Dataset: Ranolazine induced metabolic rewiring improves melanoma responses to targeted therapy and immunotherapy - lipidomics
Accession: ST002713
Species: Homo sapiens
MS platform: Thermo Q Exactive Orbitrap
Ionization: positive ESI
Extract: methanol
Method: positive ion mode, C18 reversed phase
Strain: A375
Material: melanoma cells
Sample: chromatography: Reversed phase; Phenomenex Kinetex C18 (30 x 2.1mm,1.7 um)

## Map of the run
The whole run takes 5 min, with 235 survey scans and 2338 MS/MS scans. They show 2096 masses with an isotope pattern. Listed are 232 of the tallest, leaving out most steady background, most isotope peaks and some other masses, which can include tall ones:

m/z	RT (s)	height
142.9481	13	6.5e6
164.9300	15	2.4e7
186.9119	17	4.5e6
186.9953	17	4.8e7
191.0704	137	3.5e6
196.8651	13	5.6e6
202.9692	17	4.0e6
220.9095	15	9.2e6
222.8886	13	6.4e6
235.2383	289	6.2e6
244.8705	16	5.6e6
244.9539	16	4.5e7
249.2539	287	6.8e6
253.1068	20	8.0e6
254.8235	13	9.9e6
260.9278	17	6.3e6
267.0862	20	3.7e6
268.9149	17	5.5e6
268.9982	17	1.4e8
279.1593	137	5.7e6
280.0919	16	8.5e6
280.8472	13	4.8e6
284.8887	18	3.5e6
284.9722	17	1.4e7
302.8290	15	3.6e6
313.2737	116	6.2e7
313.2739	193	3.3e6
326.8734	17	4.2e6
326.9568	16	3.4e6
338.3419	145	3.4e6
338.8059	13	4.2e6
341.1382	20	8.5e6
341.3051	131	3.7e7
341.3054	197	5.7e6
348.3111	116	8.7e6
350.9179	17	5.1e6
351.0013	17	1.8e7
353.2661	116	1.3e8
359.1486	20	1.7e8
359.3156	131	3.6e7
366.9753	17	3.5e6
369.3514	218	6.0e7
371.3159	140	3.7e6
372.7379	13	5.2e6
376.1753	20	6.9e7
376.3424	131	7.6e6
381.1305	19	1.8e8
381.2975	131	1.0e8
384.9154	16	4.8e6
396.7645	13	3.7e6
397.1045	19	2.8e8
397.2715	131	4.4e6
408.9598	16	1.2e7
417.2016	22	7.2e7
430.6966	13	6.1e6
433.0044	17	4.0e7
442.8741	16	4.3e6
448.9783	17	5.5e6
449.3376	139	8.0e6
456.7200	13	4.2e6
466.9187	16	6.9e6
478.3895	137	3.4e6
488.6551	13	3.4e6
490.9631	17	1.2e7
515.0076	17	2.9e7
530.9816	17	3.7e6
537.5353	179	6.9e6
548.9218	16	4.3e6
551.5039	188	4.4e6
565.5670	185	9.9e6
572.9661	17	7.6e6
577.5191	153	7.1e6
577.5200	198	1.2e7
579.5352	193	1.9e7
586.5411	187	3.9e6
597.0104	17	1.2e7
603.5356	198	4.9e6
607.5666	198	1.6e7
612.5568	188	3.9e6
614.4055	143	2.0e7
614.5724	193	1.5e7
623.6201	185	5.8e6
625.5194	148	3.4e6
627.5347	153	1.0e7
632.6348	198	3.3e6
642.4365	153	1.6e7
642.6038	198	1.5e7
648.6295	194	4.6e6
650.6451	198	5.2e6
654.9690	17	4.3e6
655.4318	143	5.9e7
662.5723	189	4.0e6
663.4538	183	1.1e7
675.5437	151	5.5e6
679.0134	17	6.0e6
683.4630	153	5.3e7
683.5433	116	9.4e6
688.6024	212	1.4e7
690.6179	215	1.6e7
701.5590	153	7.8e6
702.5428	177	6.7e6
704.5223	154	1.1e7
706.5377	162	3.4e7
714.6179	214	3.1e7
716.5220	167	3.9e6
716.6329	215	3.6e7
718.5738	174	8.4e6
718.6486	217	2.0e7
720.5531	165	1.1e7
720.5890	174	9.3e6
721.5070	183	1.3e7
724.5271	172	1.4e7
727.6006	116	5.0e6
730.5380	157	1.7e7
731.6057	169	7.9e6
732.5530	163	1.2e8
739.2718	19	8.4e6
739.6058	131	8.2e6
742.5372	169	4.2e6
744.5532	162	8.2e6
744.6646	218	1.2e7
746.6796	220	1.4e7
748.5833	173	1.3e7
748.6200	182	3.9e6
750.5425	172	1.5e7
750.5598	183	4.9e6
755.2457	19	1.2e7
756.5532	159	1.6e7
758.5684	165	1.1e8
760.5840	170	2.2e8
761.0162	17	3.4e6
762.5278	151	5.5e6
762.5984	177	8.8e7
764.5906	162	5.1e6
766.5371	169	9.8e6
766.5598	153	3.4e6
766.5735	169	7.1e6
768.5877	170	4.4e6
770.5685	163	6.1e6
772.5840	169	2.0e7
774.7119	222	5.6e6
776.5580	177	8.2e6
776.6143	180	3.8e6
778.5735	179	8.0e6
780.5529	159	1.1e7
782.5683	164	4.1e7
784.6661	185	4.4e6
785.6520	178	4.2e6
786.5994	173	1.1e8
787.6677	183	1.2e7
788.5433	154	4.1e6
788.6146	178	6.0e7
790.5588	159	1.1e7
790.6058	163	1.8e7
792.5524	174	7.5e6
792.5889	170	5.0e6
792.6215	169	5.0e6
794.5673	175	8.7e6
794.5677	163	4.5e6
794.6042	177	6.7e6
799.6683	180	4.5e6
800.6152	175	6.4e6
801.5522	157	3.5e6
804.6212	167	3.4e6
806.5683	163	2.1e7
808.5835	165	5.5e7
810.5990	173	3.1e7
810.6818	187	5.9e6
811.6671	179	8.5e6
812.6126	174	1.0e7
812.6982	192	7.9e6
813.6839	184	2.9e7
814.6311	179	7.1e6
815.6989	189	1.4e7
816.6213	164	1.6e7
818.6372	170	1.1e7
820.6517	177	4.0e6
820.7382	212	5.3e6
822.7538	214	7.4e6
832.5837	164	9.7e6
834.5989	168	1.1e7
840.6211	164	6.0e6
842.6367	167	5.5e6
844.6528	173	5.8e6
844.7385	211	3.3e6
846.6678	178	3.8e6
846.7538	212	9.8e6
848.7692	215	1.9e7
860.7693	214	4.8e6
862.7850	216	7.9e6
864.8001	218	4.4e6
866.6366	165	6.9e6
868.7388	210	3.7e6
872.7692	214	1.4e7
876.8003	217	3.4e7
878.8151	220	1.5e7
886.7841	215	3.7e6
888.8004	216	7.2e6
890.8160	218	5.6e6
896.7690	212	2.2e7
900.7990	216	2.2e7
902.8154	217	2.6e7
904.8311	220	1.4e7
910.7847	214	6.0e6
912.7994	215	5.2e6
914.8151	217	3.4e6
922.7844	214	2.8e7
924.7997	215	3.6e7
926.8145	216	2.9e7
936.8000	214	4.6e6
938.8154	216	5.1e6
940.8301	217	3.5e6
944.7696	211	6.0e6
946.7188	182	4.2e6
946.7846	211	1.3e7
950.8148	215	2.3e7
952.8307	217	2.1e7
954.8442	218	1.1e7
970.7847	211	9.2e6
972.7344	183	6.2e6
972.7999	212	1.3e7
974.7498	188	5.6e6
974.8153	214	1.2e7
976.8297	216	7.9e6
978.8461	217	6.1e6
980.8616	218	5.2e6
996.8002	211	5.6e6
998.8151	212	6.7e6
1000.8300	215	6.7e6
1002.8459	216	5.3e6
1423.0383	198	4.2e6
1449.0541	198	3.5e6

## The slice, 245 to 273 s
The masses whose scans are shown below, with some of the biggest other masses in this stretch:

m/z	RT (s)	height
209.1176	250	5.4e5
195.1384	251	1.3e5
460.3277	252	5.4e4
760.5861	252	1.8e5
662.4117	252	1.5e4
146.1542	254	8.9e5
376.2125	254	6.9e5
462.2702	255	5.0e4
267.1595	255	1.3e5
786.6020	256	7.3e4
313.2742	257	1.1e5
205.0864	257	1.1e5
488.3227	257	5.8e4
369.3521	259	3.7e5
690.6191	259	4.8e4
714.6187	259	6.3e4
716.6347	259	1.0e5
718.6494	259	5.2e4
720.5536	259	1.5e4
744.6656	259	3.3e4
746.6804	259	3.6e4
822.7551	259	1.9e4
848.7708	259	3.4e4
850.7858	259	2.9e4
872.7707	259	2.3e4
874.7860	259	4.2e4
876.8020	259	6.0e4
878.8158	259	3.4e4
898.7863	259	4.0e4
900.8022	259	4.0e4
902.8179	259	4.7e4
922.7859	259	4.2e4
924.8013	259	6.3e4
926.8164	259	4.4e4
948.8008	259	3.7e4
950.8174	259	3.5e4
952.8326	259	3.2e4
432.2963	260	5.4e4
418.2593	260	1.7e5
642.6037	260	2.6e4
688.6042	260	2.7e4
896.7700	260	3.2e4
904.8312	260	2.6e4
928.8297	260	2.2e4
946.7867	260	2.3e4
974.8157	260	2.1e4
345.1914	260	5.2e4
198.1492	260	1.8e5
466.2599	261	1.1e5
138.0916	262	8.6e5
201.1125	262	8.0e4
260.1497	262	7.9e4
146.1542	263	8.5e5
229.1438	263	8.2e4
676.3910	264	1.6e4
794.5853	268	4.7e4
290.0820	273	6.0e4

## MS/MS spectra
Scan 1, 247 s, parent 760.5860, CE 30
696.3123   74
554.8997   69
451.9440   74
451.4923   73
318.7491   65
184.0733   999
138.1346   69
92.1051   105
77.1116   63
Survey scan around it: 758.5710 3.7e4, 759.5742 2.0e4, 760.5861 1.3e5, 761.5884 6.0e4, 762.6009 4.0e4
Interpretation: Lipid: PC 34:1 (C42H82NO8P, [M+H]+). Only the total of carbons and double bonds is known.

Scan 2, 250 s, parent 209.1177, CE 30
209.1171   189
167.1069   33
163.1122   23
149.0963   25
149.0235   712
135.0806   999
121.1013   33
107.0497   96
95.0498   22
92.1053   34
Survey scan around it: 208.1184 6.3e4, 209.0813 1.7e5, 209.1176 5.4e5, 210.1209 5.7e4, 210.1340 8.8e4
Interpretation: Composition C12H17O3+; not identified further. May be an in-source fragment.
Peak assignments:
  209.1171: precursor
  135.0806: C9H11O+ (loss of C3H6O2)
  107.0497: C7H7O+ (loss of C5H10O2)

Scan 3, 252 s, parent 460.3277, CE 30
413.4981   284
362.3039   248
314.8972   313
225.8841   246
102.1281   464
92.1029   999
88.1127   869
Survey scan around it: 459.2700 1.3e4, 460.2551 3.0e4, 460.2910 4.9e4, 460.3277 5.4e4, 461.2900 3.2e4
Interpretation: Low-mass fragments fit 102.1281 C6H16N+, 88.1127 C5H14N+. The spectrum may be mixed.

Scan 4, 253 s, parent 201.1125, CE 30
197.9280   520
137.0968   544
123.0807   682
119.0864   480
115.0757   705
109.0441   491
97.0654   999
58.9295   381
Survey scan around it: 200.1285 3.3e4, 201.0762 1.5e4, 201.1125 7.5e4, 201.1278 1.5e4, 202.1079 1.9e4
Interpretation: Composition C10H17O4+; not identified further.
Peak assignments:
  137.0968: C9H13O+ (loss of CH2O2 + H2O)
  123.0807: C8H11O+ (loss of C2H6O3)
  119.0864: C9H11+
  115.0757: C6H11O2+ (loss of C4H6O2)
  97.0654: C6H9O+ (loss of C4H8O3)

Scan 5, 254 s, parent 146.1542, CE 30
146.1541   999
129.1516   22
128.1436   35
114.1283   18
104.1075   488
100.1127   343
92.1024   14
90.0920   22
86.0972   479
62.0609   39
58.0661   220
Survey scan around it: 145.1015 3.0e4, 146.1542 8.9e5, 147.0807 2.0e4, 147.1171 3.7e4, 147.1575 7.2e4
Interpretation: Likely formula C8H19NO ([M+H]+, ion C8H20NO+).
Possible structures for C8H19NO [M+H]+ (probability):
  N-ethyl-N-propylpropan-1-amine oxide, CCC[N+]([O-])(CC)CCC: 0.31
  CCCC[N+](C)([O-])CCC (in silico): 0.06
  other: 0.63
Peak assignments:
  146.1541: precursor
  128.1436: C8H18N+ (loss of H2O)
  104.1075: C5H14NO+ (loss of C3H6)
  100.1127: C6H14N+ (loss of C2H6O)
  90.0920: C4H12NO+ (loss of C4H8)
  86.0972: C5H12N+ (loss of C3H8O)
  62.0609: C2H8NO+ (loss of C6H12)
  58.0661: C3H8N+ (loss of C5H12O)

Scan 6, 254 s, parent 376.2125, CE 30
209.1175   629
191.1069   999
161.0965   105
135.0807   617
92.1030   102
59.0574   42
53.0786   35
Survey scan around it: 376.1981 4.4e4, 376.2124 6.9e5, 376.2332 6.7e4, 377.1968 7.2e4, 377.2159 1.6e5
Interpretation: Likely Bisphenol A (2,3-dihydroxypropyl) glycidyl ether, CC(C)(c1ccc(OCC(O)CO)cc1)c1ccc(OCC2CO2)cc1 (C21H26O5, [M+NH4]+).
Possible structures for C21H26O5 [M+NH4]+ (probability):
  Bisphenol A (2,3-dihydroxypropyl) glycidyl ether, CC(C)(c1ccc(OCC(O)CO)cc1)c1ccc(OCC2CO2)cc1: 0.88
  other: 0.12
Peak assignments:
  209.1175: C12H17O3+ (loss of C9H13NO2)
  191.1069: C12H15O2+ (loss of C9H15NO3)
  161.0965: C11H13O+
  135.0807: C9H11O+

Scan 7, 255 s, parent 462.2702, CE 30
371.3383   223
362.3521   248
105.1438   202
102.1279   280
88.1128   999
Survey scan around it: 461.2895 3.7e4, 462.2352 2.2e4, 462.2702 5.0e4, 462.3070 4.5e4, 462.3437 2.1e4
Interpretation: Low-mass fragments fit 102.1279 C6H16N+, 88.1128 C5H14N+. Formula candidates: C22H40NO9+ 0.44. The spectrum may be mixed.

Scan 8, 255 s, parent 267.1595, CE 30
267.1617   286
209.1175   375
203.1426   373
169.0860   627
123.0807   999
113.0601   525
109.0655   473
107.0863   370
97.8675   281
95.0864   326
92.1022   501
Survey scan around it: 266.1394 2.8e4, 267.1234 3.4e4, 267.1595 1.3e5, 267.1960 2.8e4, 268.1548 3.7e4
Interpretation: Composition C15H23O4+; not identified further.
Peak assignments:
  267.1617: precursor
  209.1175: C12H17O3+ (loss of C3H6O)
  169.0860: C9H13O3+ (loss of C6H10O)
  123.0807: C8H11O+ (loss of C7H12O3)
  113.0601: C6H9O2+ (loss of C9H14O2)
  109.0655: C7H9O+ (loss of C8H14O3)
  107.0863: C8H11+ (loss of C7H12O4)
  95.0864: C7H11+ (loss of C8H12O4)

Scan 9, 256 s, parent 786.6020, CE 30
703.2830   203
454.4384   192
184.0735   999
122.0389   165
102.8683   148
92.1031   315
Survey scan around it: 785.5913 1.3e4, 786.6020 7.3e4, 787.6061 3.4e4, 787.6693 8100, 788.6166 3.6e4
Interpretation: Lipid: PC 36:2 (C44H84NO8P, [M+H]+).
Peak assignments:
  184.0735: C5H15NO4P+

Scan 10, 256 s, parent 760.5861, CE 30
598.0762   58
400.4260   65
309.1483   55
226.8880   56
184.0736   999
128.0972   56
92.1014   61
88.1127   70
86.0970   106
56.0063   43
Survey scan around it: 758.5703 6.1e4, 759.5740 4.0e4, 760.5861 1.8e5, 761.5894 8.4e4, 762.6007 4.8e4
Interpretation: Fragments are those of a phosphatidylcholine. Mass fits PC 34:1, C42H82NO8P, as [M+H]+.
Peak assignments:
  309.1483: C13H26O6P+
  184.0736: C5H15NO4P+
  88.1127: C5H14N+
  86.0970: C5H12N+

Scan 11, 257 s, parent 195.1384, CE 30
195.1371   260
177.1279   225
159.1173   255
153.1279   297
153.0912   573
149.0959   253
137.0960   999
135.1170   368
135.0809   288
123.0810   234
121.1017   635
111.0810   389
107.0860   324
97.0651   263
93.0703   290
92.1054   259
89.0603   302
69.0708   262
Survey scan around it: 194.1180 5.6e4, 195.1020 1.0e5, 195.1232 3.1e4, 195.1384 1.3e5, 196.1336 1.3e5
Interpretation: Composition C12H19O2+; not identified further.
Peak assignments:
  195.1371: precursor
  177.1279: C12H17O+ (loss of H2O)
  159.1173: C12H15+ (loss of 2 H2O)
  153.1279: C10H17O+ (loss of C2H2O)
  153.0912: C9H13O2+ (loss of C3H6)
  137.0960: C9H13O+ (loss of C3H6O)
  135.1170: C10H15+ (loss of C2H4O2)
  135.0809: C9H11O+ (loss of C3H8O)
  123.0810: C8H11O+ (loss of C4H8O)
  121.1017: C9H13+ (loss of C3H6O2)
  111.0810: C7H11O+ (loss of C5H8O)
  107.0860: C8H11+ (loss of C4H8O2)
  97.0651: C6H9O+ (loss of C6H10O)
  93.0703: C7H9+ (loss of C5H10O2)
  69.0708: C5H9+ (loss of C7H10O2)

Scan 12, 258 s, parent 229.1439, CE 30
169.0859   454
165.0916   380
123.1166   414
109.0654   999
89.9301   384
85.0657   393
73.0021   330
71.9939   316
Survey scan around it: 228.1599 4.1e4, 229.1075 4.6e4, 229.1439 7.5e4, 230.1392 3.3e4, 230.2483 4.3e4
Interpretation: Likely formula C12H20O4 ([M+H]+, ion C12H21O4+). A better scan would help confirm this. The spectrum may be mixed.
Peak assignments:
  165.0916: C10H13O2+
  123.1166: C9H15+ (loss of C3H6O4)
  109.0654: C7H9O+ (loss of C5H12O3)
  85.0657: C5H9O+ (loss of C7H12O3)

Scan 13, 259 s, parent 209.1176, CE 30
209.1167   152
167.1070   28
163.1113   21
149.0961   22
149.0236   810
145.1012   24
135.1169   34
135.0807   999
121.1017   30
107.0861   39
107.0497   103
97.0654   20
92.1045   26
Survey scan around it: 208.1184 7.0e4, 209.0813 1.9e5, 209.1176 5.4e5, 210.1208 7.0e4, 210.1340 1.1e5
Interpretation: Composition C12H17O3+; not identified further. May be an in-source fragment.
Peak assignments:
  209.1167: precursor
  135.0807: C9H11O+ (loss of C3H6O2)
  107.0497: C7H7O+ (loss of C5H10O2)

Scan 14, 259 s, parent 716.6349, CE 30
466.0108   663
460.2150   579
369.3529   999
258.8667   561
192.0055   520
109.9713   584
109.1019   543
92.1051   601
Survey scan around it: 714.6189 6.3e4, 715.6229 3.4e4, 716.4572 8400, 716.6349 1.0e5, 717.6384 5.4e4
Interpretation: cholesteryl ester; CE 22:5; C49H78O2; [M+NH4]+.
Peak assignments:
  369.3529: C27H45+
  109.1019: C8H13+

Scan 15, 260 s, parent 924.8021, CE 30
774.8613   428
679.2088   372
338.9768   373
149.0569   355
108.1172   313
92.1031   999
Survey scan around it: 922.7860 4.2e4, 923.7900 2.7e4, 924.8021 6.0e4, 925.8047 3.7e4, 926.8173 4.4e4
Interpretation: Ion formula probably C59H106NO6+. Much of the strong signal is not assigned to this ion.

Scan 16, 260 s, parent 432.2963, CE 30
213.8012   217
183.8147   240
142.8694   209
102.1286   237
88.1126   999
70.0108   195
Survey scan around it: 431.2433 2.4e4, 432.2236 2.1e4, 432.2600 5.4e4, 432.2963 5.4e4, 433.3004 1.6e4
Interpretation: Low-mass fragments fit 102.1286 C6H16N+, 88.1126 C5H14N+. Formula candidates: C22H42NO7+ 0.15. The spectrum may be mixed.

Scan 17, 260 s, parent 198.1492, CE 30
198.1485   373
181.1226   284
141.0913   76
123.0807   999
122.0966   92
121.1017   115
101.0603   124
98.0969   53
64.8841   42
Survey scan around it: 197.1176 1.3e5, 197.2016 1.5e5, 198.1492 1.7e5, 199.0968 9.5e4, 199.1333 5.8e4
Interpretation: Composition C11H20NO2+; not identified further.
Peak assignments:
  198.1485: precursor
  181.1226: C11H17O2+ (loss of NH3)
  141.0913: C8H13O2+ (loss of C3H7N)
  123.0807: C8H11O+ (loss of C3H9NO)
  122.0966: C8H12N+ (loss of C3H8O2)
  121.1017: C9H13+ (loss of C2H7NO2)
  101.0603: C5H9O2+ (loss of C6H11N)
  98.0969: C6H12N+ (loss of C5H8O2)

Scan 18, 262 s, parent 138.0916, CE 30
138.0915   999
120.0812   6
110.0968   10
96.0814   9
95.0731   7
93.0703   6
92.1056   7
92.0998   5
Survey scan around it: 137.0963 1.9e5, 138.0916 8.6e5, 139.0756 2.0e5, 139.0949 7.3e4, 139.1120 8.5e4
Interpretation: Composition C8H12NO+; not identified further.
Peak assignments:
  138.0915: precursor
  120.0812: C8H10N+ (loss of H2O)
  110.0968: C7H12N+ (loss of CO)
  96.0814: C6H10N+ (loss of C2H2O)
  93.0703: C7H9+ (loss of CH3NO)

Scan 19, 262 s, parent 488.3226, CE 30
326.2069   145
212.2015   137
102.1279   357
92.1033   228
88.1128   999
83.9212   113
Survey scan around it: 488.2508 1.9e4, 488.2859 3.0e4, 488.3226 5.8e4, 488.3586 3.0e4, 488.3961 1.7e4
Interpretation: Low-mass fragments fit 102.1279 C6H16N+, 88.1128 C5H14N+. The spectrum may be mixed.

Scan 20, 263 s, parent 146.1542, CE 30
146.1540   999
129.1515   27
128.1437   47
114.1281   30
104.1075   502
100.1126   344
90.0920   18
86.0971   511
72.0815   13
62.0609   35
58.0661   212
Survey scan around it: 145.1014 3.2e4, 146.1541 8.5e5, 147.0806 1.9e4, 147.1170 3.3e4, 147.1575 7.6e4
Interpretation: Likely formula C8H19NO ([M+H]+, ion C8H20NO+).
Possible structures for C8H19NO [M+H]+ (probability):
  N-ethyl-N-propylpropan-1-amine oxide, CCC[N+]([O-])(CC)CCC: 0.31
  CCCC[N+](C)([O-])CCC (in silico): 0.06
  other: 0.63
Peak assignments:
  146.1540: precursor
  128.1437: C8H18N+ (loss of H2O)
  114.1281: C7H16N+ (loss of CH4O)
  104.1075: C5H14NO+ (loss of C3H6)
  100.1126: C6H14N+ (loss of C2H6O)
  86.0971: C5H12N+ (loss of C3H8O)
  62.0609: C2H8NO+ (loss of C6H12)
  58.0661: C3H8N+ (loss of C5H12O)

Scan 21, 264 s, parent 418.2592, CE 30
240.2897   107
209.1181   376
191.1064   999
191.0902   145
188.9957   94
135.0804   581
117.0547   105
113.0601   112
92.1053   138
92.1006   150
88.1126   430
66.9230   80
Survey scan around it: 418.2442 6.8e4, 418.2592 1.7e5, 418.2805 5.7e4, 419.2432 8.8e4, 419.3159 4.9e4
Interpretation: Composition C24H36NO5+; not identified further. A better scan would help confirm this. The spectrum may be mixed.
Peak assignments:
  209.1181: C12H17O3+
  135.0804: C9H11O+
  117.0547: C5H9O3+
  113.0601: C6H9O2+

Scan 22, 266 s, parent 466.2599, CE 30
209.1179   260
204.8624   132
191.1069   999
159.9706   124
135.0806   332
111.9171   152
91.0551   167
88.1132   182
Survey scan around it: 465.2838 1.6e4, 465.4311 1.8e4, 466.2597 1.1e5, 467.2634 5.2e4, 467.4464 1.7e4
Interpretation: Likely formula C28H32O5 ([M+NH4]+, ion C28H36NO5+). Class: Benzene and substituted derivatives.
Possible structures for C28H32O5 [M+NH4]+ (probability):
  CC(C)(c1ccc(OCC(O)COCc2ccccc2)cc1)c1ccc(OCC2CO2)cc1 (in silico): 0.19
  other: 0.81
Peak assignments:
  209.1179: C12H17O3+
  191.1069: C12H15O2+
  135.0806: C9H11O+
  91.0551: C7H7+

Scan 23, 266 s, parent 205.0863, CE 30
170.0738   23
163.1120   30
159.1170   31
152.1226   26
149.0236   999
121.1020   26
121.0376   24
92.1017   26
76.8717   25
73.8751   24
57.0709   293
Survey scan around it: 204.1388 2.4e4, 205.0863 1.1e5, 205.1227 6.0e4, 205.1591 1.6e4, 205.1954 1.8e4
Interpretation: Tentatively Monobutyl phthalate, CCCCOC(=O)c1ccccc1C(=O)O or a related isomer (C12H14O4, [M+H-H2O]+). The spectrum may be mixed.
Possible structures for C12H14O4 [M+H-H2O]+ (probability):
  Monobutyl phthalate, CCCCOC(=O)c1ccccc1C(=O)O: 0.48
  other: 0.52
Peak assignments:
  149.0236: C8H5O3+ (loss of C4H8)
  57.0709: C4H9+ (loss of C8H4O3)

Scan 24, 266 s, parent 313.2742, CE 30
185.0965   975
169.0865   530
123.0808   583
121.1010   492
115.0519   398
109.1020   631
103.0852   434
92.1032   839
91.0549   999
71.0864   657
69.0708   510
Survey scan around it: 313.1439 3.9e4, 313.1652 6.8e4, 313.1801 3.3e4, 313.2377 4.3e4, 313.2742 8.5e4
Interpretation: Ion formula probably C19H37O3+. The spectrum may be mixed.
Peak assignments:
  123.0808: C8H11O+
  121.1010: C9H13+
  109.1020: C8H13+
  91.0549: C7H7+
  71.0864: C5H11+
  69.0708: C5H9+

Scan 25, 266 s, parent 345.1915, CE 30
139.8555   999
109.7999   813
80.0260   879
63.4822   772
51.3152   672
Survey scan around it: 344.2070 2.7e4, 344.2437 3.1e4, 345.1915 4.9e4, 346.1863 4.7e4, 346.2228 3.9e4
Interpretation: Ion formula probably C17H29O7+. Another ion of the same compound would help confirm this. Much of the strong signal is not assigned to this ion. The spectrum may be mixed.

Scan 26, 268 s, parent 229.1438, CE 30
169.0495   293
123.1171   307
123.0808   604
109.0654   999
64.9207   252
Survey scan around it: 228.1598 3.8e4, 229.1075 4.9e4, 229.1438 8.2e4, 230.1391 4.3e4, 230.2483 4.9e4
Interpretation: Likely formula C12H20O4 ([M+H]+, ion C12H21O4+).
Peak assignments:
  123.1171: C9H15+ (loss of C3H6O4)
  123.0808: C8H11O+ (loss of C4H10O3)
  109.0654: C7H9O+ (loss of C5H12O3)

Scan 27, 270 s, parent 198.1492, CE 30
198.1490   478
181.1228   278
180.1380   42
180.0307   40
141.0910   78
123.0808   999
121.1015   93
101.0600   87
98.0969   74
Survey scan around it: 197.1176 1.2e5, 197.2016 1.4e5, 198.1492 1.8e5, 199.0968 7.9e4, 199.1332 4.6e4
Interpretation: Composition C11H20NO2+; not identified further.
Peak assignments:
  198.1490: precursor
  181.1228: C11H17O2+ (loss of NH3)
  141.0910: C8H13O2+ (loss of C3H7N)
  123.0808: C8H11O+ (loss of C3H9NO)
  121.1015: C9H13+ (loss of C2H7NO2)
  101.0600: C5H9O2+ (loss of C6H11N)
  98.0969: C6H12N+ (loss of C5H8O2)

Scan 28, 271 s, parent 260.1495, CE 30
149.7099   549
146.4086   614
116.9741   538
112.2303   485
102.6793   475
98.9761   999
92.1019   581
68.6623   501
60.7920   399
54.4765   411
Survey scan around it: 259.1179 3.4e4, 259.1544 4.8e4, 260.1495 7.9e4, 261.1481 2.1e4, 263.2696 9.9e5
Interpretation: Ion formula probably C12H22NO5+. Much of the strong signal is not assigned to this ion.

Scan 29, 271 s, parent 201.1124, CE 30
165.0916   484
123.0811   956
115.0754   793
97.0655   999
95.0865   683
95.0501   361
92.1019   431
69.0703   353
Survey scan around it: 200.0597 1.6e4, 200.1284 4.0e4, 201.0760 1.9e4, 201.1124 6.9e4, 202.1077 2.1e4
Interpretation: Composition C10H17O4+; not identified further.
Peak assignments:
  165.0916: C10H13O2+ (loss of 2 H2O)
  123.0811: C8H11O+ (loss of C2H6O3)
  115.0754: C6H11O2+ (loss of C4H6O2)
  97.0655: C6H9O+ (loss of C4H8O3)
  95.0865: C7H11+ (loss of C3H6O4)
  95.0501: C6H7O+ (loss of C4H10O3)
  69.0703: C5H9+ (loss of C5H8O4)

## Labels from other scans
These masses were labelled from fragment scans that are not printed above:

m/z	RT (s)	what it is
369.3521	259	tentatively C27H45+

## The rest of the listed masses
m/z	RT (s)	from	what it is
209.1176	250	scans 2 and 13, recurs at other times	C12H17O3+ (perhaps background, or a peak's tail)
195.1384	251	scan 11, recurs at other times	C12H19O2+ (perhaps background, or a peak's tail)
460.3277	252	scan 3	no label
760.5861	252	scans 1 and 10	PC 34:1, C42H82NO8P [M+H]+
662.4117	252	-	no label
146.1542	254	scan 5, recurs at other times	probably C8H19NO [M+H]+ (perhaps background, or a peak's tail)
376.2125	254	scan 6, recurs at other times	likely Bisphenol A (2,3-dihydroxypropyl) glycidyl ether, C21H26O5 [M+NH4]+, usually a lab contaminant (perhaps background, or a peak's tail)
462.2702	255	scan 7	no label
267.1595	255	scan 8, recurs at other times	C15H23O4+ (perhaps background, or a peak's tail)
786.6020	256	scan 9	PC 36:2, C44H84NO8P [M+H]+
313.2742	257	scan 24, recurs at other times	tentatively C19H37O3+ (the spectrum may be mixed) (perhaps background, or a peak's tail)
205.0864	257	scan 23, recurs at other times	tentatively Monobutyl phthalate or an isomer, C12H14O4 [M+H-H2O]+ (the spectrum may be mixed), usually a lab contaminant (perhaps background, or a peak's tail)
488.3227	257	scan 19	no label
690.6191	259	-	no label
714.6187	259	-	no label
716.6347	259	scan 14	CE 22:5, C49H78O2 [M+NH4]+
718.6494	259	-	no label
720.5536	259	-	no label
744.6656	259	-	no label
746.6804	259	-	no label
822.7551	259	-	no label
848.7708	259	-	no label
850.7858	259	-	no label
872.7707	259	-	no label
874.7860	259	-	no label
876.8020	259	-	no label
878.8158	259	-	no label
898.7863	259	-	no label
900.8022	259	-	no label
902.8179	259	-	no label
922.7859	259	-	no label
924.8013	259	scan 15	tentatively C59H106NO6+ (the spectrum may be mixed)
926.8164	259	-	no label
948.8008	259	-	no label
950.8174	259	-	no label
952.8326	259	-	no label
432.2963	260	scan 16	no label
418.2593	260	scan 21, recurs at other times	probably C24H36NO5+ (the spectrum may be mixed) (perhaps background, or a peak's tail)
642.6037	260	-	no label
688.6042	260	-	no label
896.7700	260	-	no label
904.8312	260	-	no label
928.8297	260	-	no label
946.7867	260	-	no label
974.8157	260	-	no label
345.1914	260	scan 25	tentatively C17H29O7+ (the spectrum may be mixed)
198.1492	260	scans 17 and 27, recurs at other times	C11H20NO2+ (perhaps background, or a peak's tail)
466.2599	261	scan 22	probably C28H32O5 [M+NH4]+
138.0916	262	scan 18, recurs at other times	C8H12NO+ (perhaps background, or a peak's tail)
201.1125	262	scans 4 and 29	C10H17O4+
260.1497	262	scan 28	tentatively C12H22NO5+ (the spectrum may be mixed)
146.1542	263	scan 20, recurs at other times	probably C8H19NO [M+H]+ (perhaps background, or a peak's tail)
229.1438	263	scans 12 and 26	probably C12H20O4 [M+H]+ (the spectrum may be mixed)
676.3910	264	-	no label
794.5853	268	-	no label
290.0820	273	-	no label